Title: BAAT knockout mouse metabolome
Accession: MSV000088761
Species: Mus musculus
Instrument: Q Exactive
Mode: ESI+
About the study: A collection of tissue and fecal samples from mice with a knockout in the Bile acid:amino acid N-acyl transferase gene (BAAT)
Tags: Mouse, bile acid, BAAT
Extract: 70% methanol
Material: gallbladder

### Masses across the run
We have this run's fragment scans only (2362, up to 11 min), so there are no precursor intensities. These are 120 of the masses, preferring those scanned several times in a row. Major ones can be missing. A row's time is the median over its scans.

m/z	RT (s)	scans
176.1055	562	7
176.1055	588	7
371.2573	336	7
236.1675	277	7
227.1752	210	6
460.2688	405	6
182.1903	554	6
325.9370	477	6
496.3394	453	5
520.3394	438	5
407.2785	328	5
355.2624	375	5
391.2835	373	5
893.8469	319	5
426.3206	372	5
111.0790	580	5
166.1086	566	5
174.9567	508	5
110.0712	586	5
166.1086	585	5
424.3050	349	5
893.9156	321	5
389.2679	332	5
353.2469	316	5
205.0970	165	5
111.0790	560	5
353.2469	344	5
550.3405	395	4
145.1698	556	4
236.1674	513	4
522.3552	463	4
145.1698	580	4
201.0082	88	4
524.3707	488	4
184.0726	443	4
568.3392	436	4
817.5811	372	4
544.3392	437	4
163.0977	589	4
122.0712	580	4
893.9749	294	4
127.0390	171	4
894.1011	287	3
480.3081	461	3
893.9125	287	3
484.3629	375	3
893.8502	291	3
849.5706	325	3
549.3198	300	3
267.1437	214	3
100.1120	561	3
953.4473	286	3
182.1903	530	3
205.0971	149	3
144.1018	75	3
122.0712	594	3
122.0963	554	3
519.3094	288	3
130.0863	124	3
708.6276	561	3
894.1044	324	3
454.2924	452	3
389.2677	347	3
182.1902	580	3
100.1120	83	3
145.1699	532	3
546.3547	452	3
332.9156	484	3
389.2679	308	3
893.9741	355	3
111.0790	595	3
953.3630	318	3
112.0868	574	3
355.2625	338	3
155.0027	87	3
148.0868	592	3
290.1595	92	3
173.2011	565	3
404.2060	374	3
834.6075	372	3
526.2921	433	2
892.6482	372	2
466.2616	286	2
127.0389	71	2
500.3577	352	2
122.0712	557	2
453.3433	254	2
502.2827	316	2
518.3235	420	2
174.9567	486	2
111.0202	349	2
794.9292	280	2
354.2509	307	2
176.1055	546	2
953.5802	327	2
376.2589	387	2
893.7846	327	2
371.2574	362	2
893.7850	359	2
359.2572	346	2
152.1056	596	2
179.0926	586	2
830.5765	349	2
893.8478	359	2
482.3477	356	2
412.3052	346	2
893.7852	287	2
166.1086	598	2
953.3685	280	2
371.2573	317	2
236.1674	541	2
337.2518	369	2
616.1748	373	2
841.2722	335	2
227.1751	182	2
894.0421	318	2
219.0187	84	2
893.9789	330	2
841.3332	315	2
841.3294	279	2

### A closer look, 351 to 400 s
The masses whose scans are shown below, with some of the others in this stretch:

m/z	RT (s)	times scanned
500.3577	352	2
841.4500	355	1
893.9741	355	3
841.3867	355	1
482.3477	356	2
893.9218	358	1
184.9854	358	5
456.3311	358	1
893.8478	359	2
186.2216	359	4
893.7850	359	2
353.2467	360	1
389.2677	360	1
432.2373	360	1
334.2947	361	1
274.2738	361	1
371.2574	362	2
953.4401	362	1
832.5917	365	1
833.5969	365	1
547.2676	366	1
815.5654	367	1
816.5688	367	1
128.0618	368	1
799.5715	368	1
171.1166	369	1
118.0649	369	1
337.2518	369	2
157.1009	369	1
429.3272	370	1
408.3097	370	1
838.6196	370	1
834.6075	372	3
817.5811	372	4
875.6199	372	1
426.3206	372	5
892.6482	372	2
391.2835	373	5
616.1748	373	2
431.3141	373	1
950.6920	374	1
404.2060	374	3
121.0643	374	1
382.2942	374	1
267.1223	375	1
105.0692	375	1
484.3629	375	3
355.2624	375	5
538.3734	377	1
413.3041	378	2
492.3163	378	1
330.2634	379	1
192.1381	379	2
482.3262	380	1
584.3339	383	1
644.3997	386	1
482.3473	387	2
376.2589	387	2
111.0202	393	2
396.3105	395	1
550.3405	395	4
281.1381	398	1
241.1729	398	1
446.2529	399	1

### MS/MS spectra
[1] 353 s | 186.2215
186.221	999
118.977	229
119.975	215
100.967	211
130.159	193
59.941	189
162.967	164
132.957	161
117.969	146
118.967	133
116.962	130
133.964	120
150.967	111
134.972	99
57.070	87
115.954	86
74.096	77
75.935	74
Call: Composition C12H28N+; not identified further. Much of the strong signal is not assigned to this ion.

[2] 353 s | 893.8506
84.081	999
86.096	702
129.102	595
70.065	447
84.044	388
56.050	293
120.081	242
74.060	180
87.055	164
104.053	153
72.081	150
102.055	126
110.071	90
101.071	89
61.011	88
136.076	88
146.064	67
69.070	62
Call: Low-mass fragments fit 136.076 C8H10NO+, 129.102 C6H13N2O+, 120.081 C8H10N+, 110.071 C5H8N3+, 102.055 C4H8NO2+, 101.071 C4H9N2O+, 87.055 C3H7N2O+, 86.096 C5H12N+, 84.081 C5H10N+, 84.044 C4H6NO+, 74.060 C3H8NO+, 72.081 C4H10N+, 70.065 C4H8N+, 69.070 C5H9+, 56.050 C3H6N+. Possible markers: 120.081 (phenylalanine immonium), 86.096 (leucine or isoleucine immonium), 84.081 (lysine or pipecolate immonium). No formula scored well. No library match.

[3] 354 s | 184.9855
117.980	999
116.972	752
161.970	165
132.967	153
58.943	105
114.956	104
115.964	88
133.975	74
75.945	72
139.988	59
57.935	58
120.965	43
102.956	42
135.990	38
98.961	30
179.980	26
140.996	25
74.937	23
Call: Reads as inorganic or metal-containing ion. Confidence 0.80.

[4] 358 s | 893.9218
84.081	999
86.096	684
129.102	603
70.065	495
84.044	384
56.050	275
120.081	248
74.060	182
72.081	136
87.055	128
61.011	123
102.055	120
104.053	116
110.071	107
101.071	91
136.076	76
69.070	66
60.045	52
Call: Low-mass fragments fit 136.076 C8H10NO+, 129.102 C6H13N2O+, 120.081 C8H10N+, 110.071 C5H8N3+, 102.055 C4H8NO2+, 101.071 C4H9N2O+, 87.055 C3H7N2O+, 86.096 C5H12N+, 84.081 C5H10N+, 84.044 C4H6NO+, 74.060 C3H8NO+, 72.081 C4H10N+, 70.065 C4H8N+, 69.070 C5H9+, 60.045 C2H6NO+, 56.050 C3H6N+. Possible markers: 120.081 (phenylalanine immonium), 86.096 (leucine or isoleucine immonium), 84.081 (lysine or pipecolate immonium). No formula scored well. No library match.

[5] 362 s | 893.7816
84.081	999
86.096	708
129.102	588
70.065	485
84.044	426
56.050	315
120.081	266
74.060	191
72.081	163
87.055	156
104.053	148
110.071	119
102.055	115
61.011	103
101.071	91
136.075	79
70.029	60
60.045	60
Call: Low-mass fragments fit 136.075 C8H10NO+, 129.102 C6H13N2O+, 120.081 C8H10N+, 110.071 C5H8N3+, 102.055 C4H8NO2+, 101.071 C4H9N2O+, 87.055 C3H7N2O+, 86.096 C5H12N+, 84.081 C5H10N+, 84.044 C4H6NO+, 74.060 C3H8NO+, 72.081 C4H10N+, 70.065 C4H8N+, 70.029 C3H4NO+, 60.045 C2H6NO+, 56.050 C3H6N+. Possible markers: 120.081 (phenylalanine immonium), 86.096 (leucine or isoleucine immonium), 84.081 (lysine or pipecolate immonium). No formula scored well. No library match.

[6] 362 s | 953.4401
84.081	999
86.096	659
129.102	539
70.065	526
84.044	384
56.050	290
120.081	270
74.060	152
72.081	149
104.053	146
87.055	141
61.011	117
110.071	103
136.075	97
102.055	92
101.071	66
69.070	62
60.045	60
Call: Low-mass fragments fit 136.075 C8H10NO+, 129.102 C6H13N2O+, 120.081 C8H10N+, 110.071 C5H8N3+, 102.055 C4H8NO2+, 101.071 C4H9N2O+, 87.055 C3H7N2O+, 86.096 C5H12N+, 84.081 C5H10N+, 84.044 C4H6NO+, 74.060 C3H8NO+, 72.081 C4H10N+, 70.065 C4H8N+, 69.070 C5H9+, 60.045 C2H6NO+, 56.050 C3H6N+. Possible markers: 120.081 (phenylalanine immonium), 86.096 (leucine or isoleucine immonium), 84.081 (lysine or pipecolate immonium). No formula scored well. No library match.

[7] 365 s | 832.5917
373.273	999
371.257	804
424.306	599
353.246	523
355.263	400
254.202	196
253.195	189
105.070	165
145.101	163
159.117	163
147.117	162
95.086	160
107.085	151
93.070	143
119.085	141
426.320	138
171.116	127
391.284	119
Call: Best ion formula, uncertain: C48H82NO10+. Confidence 0.82. Likely class: Steroids and steroid derivatives.
Peaks: m/z 93.070 C7H9+; m/z 95.086 C7H11+; m/z 105.070 C8H9+; m/z 107.085 C8H11+; m/z 119.085 C9H11+; m/z 145.101 C11H13+; m/z 147.117 C11H15+; m/z 159.117 C12H15+; m/z 171.116 C13H15+; m/z 253.195 C19H25+; m/z 254.202 C19H26+•; m/z 353.246 C24H33O2+; m/z 355.263 C24H35O2+; m/z 371.257 C24H35O3+; m/z 373.273 C24H37O3+; m/z 391.284 C24H39O4+; m/z 424.306 C24H42NO5+; m/z 426.320 C24H44NO5+

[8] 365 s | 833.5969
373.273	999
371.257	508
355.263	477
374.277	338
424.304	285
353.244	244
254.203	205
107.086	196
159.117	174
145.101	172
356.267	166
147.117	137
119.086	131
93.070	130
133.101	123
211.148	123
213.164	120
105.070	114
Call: Best ion formula, uncertain: C48H82NO10+. What was isolated is the M+1 isotope of that ion. Confidence 0.81.

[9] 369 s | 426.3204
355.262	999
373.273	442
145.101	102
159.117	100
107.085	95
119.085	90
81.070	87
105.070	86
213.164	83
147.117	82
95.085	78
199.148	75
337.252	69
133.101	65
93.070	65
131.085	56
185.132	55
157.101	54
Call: cholic acid, C24H40O5, [M+NH4]+, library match (level 2). SMILES CC(CCC(=O)O)C1CCC2C3C(O)CC4CC(O)CCC4(C)C3CC(O)C12C Stereochemistry is not determined.
Peaks: m/z 81.070 C6H9+; m/z 93.070 C7H9+; m/z 95.085 C7H11+; m/z 105.070 C8H9+; m/z 107.085 C8H11+; m/z 119.085 C9H11+; m/z 131.085 C10H11+; m/z 133.101 C10H13+; m/z 145.101 C11H13+; m/z 147.117 C11H15+; m/z 157.101 C12H13+; m/z 159.117 C12H15+; m/z 185.132 C14H17+; m/z 199.148 C15H19+; m/z 213.164 C16H21+; m/z 337.252 C24H33O+; m/z 355.262 C24H35O2+; m/z 373.273 C24H37O3+ (2 H2O + NH3 lost)

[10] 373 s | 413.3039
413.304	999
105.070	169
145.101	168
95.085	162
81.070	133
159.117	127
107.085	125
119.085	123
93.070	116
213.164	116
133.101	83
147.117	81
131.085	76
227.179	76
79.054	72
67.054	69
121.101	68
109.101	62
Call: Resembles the [M+H]+ spectrum of Dehydroeburicoic acid (C=C(CCC(C(=O)O)C1CCC2(C)C3=CCC4C(C)(CCC(O)C4(C)C)C3=CCC12C)C(C)C, m/z 469.3676); the precursor differs by -C4H8. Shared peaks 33, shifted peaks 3. Likely C27H40O3, observed as [M+H]+. The formula is firmer than the structure.
Peaks: m/z 67.054 C5H7+; m/z 79.054 C6H7+; m/z 81.070 C6H9+; m/z 93.070 C7H9+; m/z 95.085 C7H11+; m/z 105.070 C8H9+; m/z 107.085 C8H11+; m/z 109.101 C8H13+; m/z 119.085 C9H11+; m/z 121.101 C9H13+; m/z 131.085 C10H11+; m/z 133.101 C10H13+; m/z 145.101 C11H13+; m/z 147.117 C11H15+; m/z 159.117 C12H15+; m/z 213.164 C16H21+; m/z 227.179 C17H23+; m/z 413.304 C27H41O3+ precursor

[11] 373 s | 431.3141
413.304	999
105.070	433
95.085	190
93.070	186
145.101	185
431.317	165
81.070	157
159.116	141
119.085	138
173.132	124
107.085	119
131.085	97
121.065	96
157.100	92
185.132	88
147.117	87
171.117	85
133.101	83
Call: Composition C27H43O4+; not identified further. Confidence 1.00.
Peaks: m/z 81.070 C6H9+; m/z 93.070 C7H9+; m/z 95.085 C7H11+; m/z 105.070 C8H9+; m/z 107.085 C8H11+; m/z 119.085 C9H11+; m/z 121.065 C8H9O+; m/z 131.085 C10H11+; m/z 133.101 C10H13+; m/z 145.101 C11H13+; m/z 147.117 C11H15+; m/z 157.100 C12H13+; m/z 159.116 C12H15+; m/z 171.117 C13H15+; m/z 173.132 C13H17+; m/z 185.132 C14H17+; m/z 413.304 C27H41O3+ (H2O lost); m/z 431.317 C27H43O4+ precursor

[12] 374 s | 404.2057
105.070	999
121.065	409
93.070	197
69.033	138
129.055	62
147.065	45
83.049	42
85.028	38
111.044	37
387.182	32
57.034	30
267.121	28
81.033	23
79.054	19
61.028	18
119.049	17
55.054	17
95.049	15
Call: Likely formula C22H26O6 ([M+NH4]+, ion C22H30NO6+). Confidence 0.98.
Peaks: m/z 69.033 C4H5O+; m/z 83.049 C5H7O+; m/z 93.070 C7H9+; m/z 105.070 C8H9+; m/z 121.065 C8H9O+; m/z 129.055 C6H9O3+; m/z 147.065 C6H11O4+
Structure candidates for C22H26O6 [M+NH4]+, most likely first: Cc1ccc(C2OC3COC(c4ccc(C)cc4)OC3C(C(O)CO)O2)cc1 0.47; Cc1ccc(C2OCC(C(O)C(O)C3COC(c4ccc(C)cc4)O3)O2)cc1 0.09; Cc1ccccc1C1OC2COC(c3ccccc3C)OC2C(C(O)CO)O1 0.04; Cc1ccc(C2OCC(C3OC(c4ccc(C)cc4)OC3C(O)CO)O2)cc1 0.03; none of these 0.37

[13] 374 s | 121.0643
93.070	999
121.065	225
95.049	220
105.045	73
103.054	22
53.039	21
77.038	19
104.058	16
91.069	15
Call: Composition C8H9O+; not identified further. Confidence 1.00.
Peaks: m/z 93.070 C7H9+ (CO lost); m/z 95.049 C6H7O+ (C2H2 lost); m/z 121.065 C8H9O+ precursor

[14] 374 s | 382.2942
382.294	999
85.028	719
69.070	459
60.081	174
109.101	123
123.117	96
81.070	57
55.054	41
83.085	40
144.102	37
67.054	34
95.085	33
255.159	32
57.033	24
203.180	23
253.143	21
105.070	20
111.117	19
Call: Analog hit: CAR 18:2 | [M+H]+ | delta -42.0470 | -C3H6. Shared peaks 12, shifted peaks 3. Ion C22H40NO4+, neutral C22H39NO4. Likely change: C3H6 fewer (shorter chain). The scaffold is a hypothesis.
Peaks: m/z 55.054 C4H7+; m/z 57.033 C3H5O+; m/z 60.081 C3H10N+; m/z 67.054 C5H7+; m/z 69.070 C5H9+; m/z 81.070 C6H9+; m/z 83.085 C6H11+; m/z 85.028 C4H5O2+; m/z 95.085 C7H11+; m/z 105.070 C8H9+; m/z 109.101 C8H13+; m/z 111.117 C8H15+; m/z 123.117 C9H15+; m/z 144.102 C7H14NO2+; m/z 203.180 C15H23+; m/z 382.294 C22H40NO4+ precursor

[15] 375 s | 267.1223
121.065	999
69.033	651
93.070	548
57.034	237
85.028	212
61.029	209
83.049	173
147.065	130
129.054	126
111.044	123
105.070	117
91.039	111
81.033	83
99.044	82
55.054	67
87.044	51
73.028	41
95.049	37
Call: Composition C14H19O5+; not identified further. Confidence 1.00.
Peaks: m/z 55.054 C4H7+; m/z 57.034 C3H5O+; m/z 61.029 C2H5O2+; m/z 69.033 C4H5O+; m/z 73.028 C3H5O2+; m/z 81.033 C5H5O+; m/z 83.049 C5H7O+; m/z 85.028 C4H5O2+; m/z 87.044 C4H7O2+; m/z 91.039 C3H7O3+; m/z 93.070 C7H9+; m/z 99.044 C5H7O2+; m/z 105.070 C8H9+; m/z 111.044 C6H7O2+; m/z 121.065 C8H9O+; m/z 129.054 C6H9O3+; m/z 147.065 C6H11O4+

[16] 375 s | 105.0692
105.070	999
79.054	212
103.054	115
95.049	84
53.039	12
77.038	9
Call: Composition C8H9+; not identified further. Confidence 1.00.
Peaks: m/z 53.039 C4H5+ (C4H4 lost); m/z 77.038 C6H5+ (C2H4 lost); m/z 79.054 C6H7+ (C2H2 lost); m/z 105.070 C8H9+ precursor

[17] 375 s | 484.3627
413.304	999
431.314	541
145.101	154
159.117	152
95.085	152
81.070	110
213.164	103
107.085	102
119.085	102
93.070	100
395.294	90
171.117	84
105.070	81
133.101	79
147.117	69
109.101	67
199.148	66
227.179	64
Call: Composition C27H50NO6+; not identified further. Confidence 1.00.
Peaks: m/z 81.070 C6H9+; m/z 93.070 C7H9+; m/z 95.085 C7H11+; m/z 105.070 C8H9+; m/z 107.085 C8H11+; m/z 109.101 C8H13+; m/z 119.085 C9H11+; m/z 133.101 C10H13+; m/z 145.101 C11H13+; m/z 147.117 C11H15+; m/z 159.117 C12H15+; m/z 171.117 C13H15+; m/z 199.148 C15H19+; m/z 213.164 C16H21+; m/z 227.179 C17H23+; m/z 395.294 C27H39O2+; m/z 413.304 C27H41O3+; m/z 431.314 C27H43O4+ (2 H2O + NH3 lost)

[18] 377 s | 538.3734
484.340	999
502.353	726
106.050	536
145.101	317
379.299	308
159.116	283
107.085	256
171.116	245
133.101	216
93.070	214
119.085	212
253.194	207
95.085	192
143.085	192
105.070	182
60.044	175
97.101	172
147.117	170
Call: Likely formula C30H51NO7 ([M+H]+, ion C30H52NO7+). Confidence 0.98. Likely class: Steroids and steroid derivatives.
Peaks: m/z 60.044 C2H6NO+; m/z 93.070 C7H9+; m/z 95.085 C7H11+; m/z 97.101 C7H13+; m/z 105.070 C8H9+; m/z 106.050 C3H8NO3+; m/z 107.085 C8H11+; m/z 119.085 C9H11+; m/z 133.101 C10H13+; m/z 143.085 C11H11+; m/z 145.101 C11H13+; m/z 147.117 C11H15+; m/z 159.116 C12H15+; m/z 171.116 C13H15+; m/z 253.194 C19H25+; m/z 379.299 C27H39O+; m/z 484.340 C30H46NO4+ (3 H2O lost); m/z 502.353 C30H48NO5+ (2 H2O lost)
Structure candidates for C30H51NO7 [M+H]+, most likely first: CC(CCCC(C)C1CCC2C3C(O)CC4CC(O)CCC4(C)C3CC(O)C12C)C(=O)NC(CO)C(=O)O (in silico) 0.15; none of these 0.85

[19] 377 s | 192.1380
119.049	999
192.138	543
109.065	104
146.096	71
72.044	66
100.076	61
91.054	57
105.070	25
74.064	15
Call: [M+H]+ of DEET (C12H17NO); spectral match. c1ccc(C(=O)N(CC)CC)cc1C.
Peaks: m/z 72.044 C3H6NO+; m/z 91.054 C7H7+ from *c1cccc(C)c1; m/z 100.076 C5H10NO+ from *C(=O)N(CC)CC; m/z 109.065 C7H9O+ (C5H9N lost); m/z 119.049 C8H7O+ from *C(=O)c1cccc(C)c1; m/z 192.138 C12H18NO+ precursor

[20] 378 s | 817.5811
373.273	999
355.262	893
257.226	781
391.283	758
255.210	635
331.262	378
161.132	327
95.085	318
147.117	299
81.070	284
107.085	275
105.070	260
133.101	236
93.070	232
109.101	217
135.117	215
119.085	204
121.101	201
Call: Elutes with scan 9, and the two masses fit one molecule, C24H40O5, as [M+NH4]+ there and [2M+H]+ here. The ion is then C48H81O10+.
Peaks: m/z 81.070 C6H9+; m/z 93.070 C7H9+; m/z 95.085 C7H11+; m/z 105.070 C8H9+; m/z 107.085 C8H11+; m/z 109.101 C8H13+; m/z 119.085 C9H11+; m/z 121.101 C9H13+; m/z 133.101 C10H13+; m/z 135.117 C10H15+; m/z 147.117 C11H15+; m/z 161.132 C12H17+; m/z 255.210 C19H27+; m/z 257.226 C19H29+; m/z 331.262 C22H35O2+; m/z 355.262 C24H35O2+; m/z 373.273 C24H37O3+; m/z 391.283 C24H39O4+

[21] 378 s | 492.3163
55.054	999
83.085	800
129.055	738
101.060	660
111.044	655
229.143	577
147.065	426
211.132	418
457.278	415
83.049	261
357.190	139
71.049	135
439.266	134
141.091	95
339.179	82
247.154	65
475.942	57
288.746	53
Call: Likely formula C24H42O9 ([M+NH4]+, ion C24H46NO9+). Confidence 0.99.
Peaks: m/z 55.054 C4H7+; m/z 71.049 C4H7O+; m/z 83.049 C5H7O+; m/z 83.085 C6H11+; m/z 101.060 C5H9O2+; m/z 111.044 C6H7O2+; m/z 129.055 C6H9O3+; m/z 141.091 C8H13O2+; m/z 147.065 C6H11O4+; m/z 211.132 C12H19O3+; m/z 229.143 C12H21O4+; m/z 247.154 C12H23O5+; m/z 457.278 C24H41O8+ (H2O + NH3 lost)
Structure candidates for C24H42O9 [M+NH4]+, most likely first: O=C(O)CCCCC(=O)OCCCCCCOC(=O)CCCCC(=O)OCCCCCCO (in silico) 0.20; none of these 0.80

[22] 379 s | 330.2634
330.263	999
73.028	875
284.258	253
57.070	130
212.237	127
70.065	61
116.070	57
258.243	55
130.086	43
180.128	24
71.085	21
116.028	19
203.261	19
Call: Composition C18H36NO4+; not identified further. Confidence 0.96.
Peaks: m/z 57.070 C4H9+; m/z 70.065 C4H8N+; m/z 73.028 C3H5O2+; m/z 116.070 C5H10NO2+; m/z 130.086 C6H12NO2+; m/z 212.237 C14H30N+; m/z 258.243 C15H32NO2+ (C3H4O2 lost); m/z 284.258 C17H34NO2+ (CH2O2 lost); m/z 330.263 C18H36NO4+ precursor

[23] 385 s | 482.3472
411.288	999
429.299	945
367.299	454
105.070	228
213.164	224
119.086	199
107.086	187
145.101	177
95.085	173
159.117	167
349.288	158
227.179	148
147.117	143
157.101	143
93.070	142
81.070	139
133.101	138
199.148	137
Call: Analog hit: trihydroxycholestanoic acid | CC(CCCC(C)C1CCC2C3C(O)CC4CC(O)CCC4(C)C3CC(O)C12C)C(=O)O | [M+NH4]+ | delta +13.9793 | +O -H2. (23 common, 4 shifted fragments) Likely C27H44O6, observed as [M+NH4]+. Treat the relationship as a lead only.
Peaks: m/z 81.070 C6H9+; m/z 93.070 C7H9+; m/z 95.085 C7H11+; m/z 105.070 C8H9+; m/z 107.086 C8H11+; m/z 119.086 C9H11+; m/z 133.101 C10H13+; m/z 145.101 C11H13+; m/z 147.117 C11H15+; m/z 157.101 C12H13+; m/z 159.117 C12H15+; m/z 199.148 C15H19+; m/z 213.164 C16H21+; m/z 227.179 C17H23+; m/z 411.288 C27H39O3+; m/z 429.299 C27H41O4+ (2 H2O + NH3 lost)

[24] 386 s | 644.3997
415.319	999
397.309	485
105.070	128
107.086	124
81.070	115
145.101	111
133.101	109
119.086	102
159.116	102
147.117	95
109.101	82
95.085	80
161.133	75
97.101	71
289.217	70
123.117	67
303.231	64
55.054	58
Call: Likely formula C33H54O11 ([M+NH4]+, ion C33H58NO11+). Confidence 0.97.
Peaks: m/z 55.054 C4H7+; m/z 81.070 C6H9+; m/z 95.085 C7H11+; m/z 97.101 C7H13+; m/z 105.070 C8H9+; m/z 107.086 C8H11+; m/z 109.101 C8H13+; m/z 119.086 C9H11+; m/z 123.117 C9H15+; m/z 133.101 C10H13+; m/z 145.101 C11H13+; m/z 147.117 C11H15+; m/z 159.116 C12H15+; m/z 161.133 C12H17+; m/z 303.231 C20H31O2+; m/z 415.319 C27H43O3+

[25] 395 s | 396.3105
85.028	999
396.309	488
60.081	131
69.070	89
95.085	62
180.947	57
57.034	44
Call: Composition C23H42NO4+; not identified further. Confidence 1.00.
Peaks: m/z 57.034 C3H5O+; m/z 60.081 C3H10N+; m/z 69.070 C5H9+; m/z 85.028 C4H5O2+; m/z 95.085 C7H11+; m/z 396.309 C23H42NO4+ precursor

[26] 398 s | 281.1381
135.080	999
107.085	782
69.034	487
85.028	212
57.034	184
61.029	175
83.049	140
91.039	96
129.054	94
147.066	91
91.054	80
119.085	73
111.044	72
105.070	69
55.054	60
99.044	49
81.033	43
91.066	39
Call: Composition C15H21O5+; not identified further. Confidence 1.00.
Peaks: m/z 55.054 C4H7+; m/z 57.034 C3H5O+; m/z 61.029 C2H5O2+; m/z 69.034 C4H5O+; m/z 81.033 C5H5O+; m/z 83.049 C5H7O+; m/z 85.028 C4H5O2+; m/z 91.039 C3H7O3+; m/z 91.054 C7H7+; m/z 99.044 C5H7O2+; m/z 105.070 C8H9+; m/z 107.085 C8H11+; m/z 111.044 C6H7O2+; m/z 119.085 C9H11+; m/z 129.054 C6H9O3+; m/z 135.080 C9H11O+; m/z 147.066 C6H11O4+
Structure candidates for C15H22O6 [M+H-H2O]+, most likely first: Cc1ccc(C2OC(CO)C(O)C(C(O)CO)O2)cc1C 0.27; Cc1ccc(C2OCC(O)C(C(O)C(O)CO)O2)cc1C 0.09; Cc1ccc(C2OCC(O)C(C(O)C(O)CO)O2)c(C)c1 0.07; none of these 0.57

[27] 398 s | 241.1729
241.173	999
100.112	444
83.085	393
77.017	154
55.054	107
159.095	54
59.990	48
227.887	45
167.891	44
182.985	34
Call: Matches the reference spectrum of N,N'-Dicyclohexylthiourea. Formula C13H24N2S, ion [M+H]+, structure C1CCCCC1NC(=S)NC1CCCCC1.
Peaks: m/z 55.054 C4H7+; m/z 59.990 CH2NS+; m/z 83.085 C6H11+ from *C1CCCCC1; m/z 100.112 C6H14N+ from *NC1CCCCC1; m/z 159.095 C7H15N2S+ from *NC(=S)NC1CCCCC1; m/z 241.173 C13H25N2S+ precursor

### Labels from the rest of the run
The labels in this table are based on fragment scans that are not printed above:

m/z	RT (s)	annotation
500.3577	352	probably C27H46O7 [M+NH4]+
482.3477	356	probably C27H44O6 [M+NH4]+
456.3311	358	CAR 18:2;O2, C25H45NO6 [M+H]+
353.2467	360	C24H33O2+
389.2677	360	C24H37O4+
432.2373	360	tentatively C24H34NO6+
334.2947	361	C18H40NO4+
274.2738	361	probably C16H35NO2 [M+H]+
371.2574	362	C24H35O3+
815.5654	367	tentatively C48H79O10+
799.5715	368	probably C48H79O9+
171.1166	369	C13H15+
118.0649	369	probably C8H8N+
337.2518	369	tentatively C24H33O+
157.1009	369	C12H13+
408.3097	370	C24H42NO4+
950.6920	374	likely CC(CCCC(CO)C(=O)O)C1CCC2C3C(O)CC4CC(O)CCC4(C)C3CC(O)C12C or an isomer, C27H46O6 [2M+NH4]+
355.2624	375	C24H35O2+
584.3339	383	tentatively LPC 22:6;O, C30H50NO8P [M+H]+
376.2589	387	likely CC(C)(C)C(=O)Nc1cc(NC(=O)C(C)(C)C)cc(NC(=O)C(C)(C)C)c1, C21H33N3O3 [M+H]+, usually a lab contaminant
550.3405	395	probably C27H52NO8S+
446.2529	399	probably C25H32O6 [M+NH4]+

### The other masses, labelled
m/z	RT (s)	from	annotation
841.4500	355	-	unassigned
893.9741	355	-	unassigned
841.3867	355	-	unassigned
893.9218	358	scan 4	unassigned
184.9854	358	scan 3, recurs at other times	probably an inorganic or metal-containing ion (perhaps background, or a peak's tail)
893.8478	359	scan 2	unassigned
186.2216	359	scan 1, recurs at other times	probably C12H28N+ (the spectrum may be mixed) (perhaps background, or a peak's tail)
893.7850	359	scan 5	unassigned
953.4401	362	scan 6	unassigned
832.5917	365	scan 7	tentatively C48H82NO10+
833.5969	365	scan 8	perhaps an isotope peak of C48H82NO10+
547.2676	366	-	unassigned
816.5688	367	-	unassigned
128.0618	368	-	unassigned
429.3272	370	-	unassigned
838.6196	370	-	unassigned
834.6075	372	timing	probably [2M+NH4]+ of the molecule that gives 426.3206 (putatively cholic acid)
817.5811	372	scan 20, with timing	probably [2M+H]+ of the molecule that gives 426.3206 (putatively cholic acid)
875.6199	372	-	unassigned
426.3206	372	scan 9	putatively cholic acid, C24H40O5 [M+NH4]+
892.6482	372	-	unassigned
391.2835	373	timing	probably [M+H-H2O]+ of the molecule that gives 426.3206 (putatively cholic acid)
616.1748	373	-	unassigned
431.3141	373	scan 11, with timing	probably [M+H-2H2O]+ of the molecule that gives 950.6920 (C27H46O6)
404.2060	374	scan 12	probably C22H26O6 [M+NH4]+
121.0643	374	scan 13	C8H9O+
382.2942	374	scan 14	probably C22H39NO4 [M+H]+
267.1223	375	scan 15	C14H19O5+
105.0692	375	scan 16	C8H9+
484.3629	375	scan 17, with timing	probably [M+NH4]+ of the molecule that gives 950.6920 (C27H46O6)
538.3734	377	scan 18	probably C30H51NO7 [M+H]+
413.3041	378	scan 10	probably C27H40O3 [M+H]+
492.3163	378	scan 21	probably C24H42O9 [M+NH4]+
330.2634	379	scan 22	C18H36NO4+
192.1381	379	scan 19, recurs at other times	putatively DEET, C12H17NO [M+H]+ (perhaps background, or a peak's tail)
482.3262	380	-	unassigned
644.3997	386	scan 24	probably C33H54O11 [M+NH4]+
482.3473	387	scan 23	probably C27H44O6 [M+NH4]+
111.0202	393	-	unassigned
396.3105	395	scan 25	C23H42NO4+
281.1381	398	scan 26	C15H21O5+
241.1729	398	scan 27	putatively N,N'-Dicyclohexylthiourea, C13H24N2S [M+H]+, usually a lab contaminant

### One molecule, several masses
- At 372 s, 4 masses probably come from one molecule, putatively cholic acid (C24H40O5): 426.3206 [M+NH4]+, 391.2835 [M+H-H2O]+, 817.5811 [2M+H]+ and 834.6075 [2M+NH4]+.
- At 374 s, 3 masses probably come from one molecule, likely CC(CCCC(CO)C(=O)O)C1CCC2C3C(O)CC4CC(O)CCC4(C)C3CC(O)C12C or an isomer (C27H46O6): 950.6920 [2M+NH4]+, 484.3629 [M+NH4]+ and 431.3141 [M+H-2H2O]+.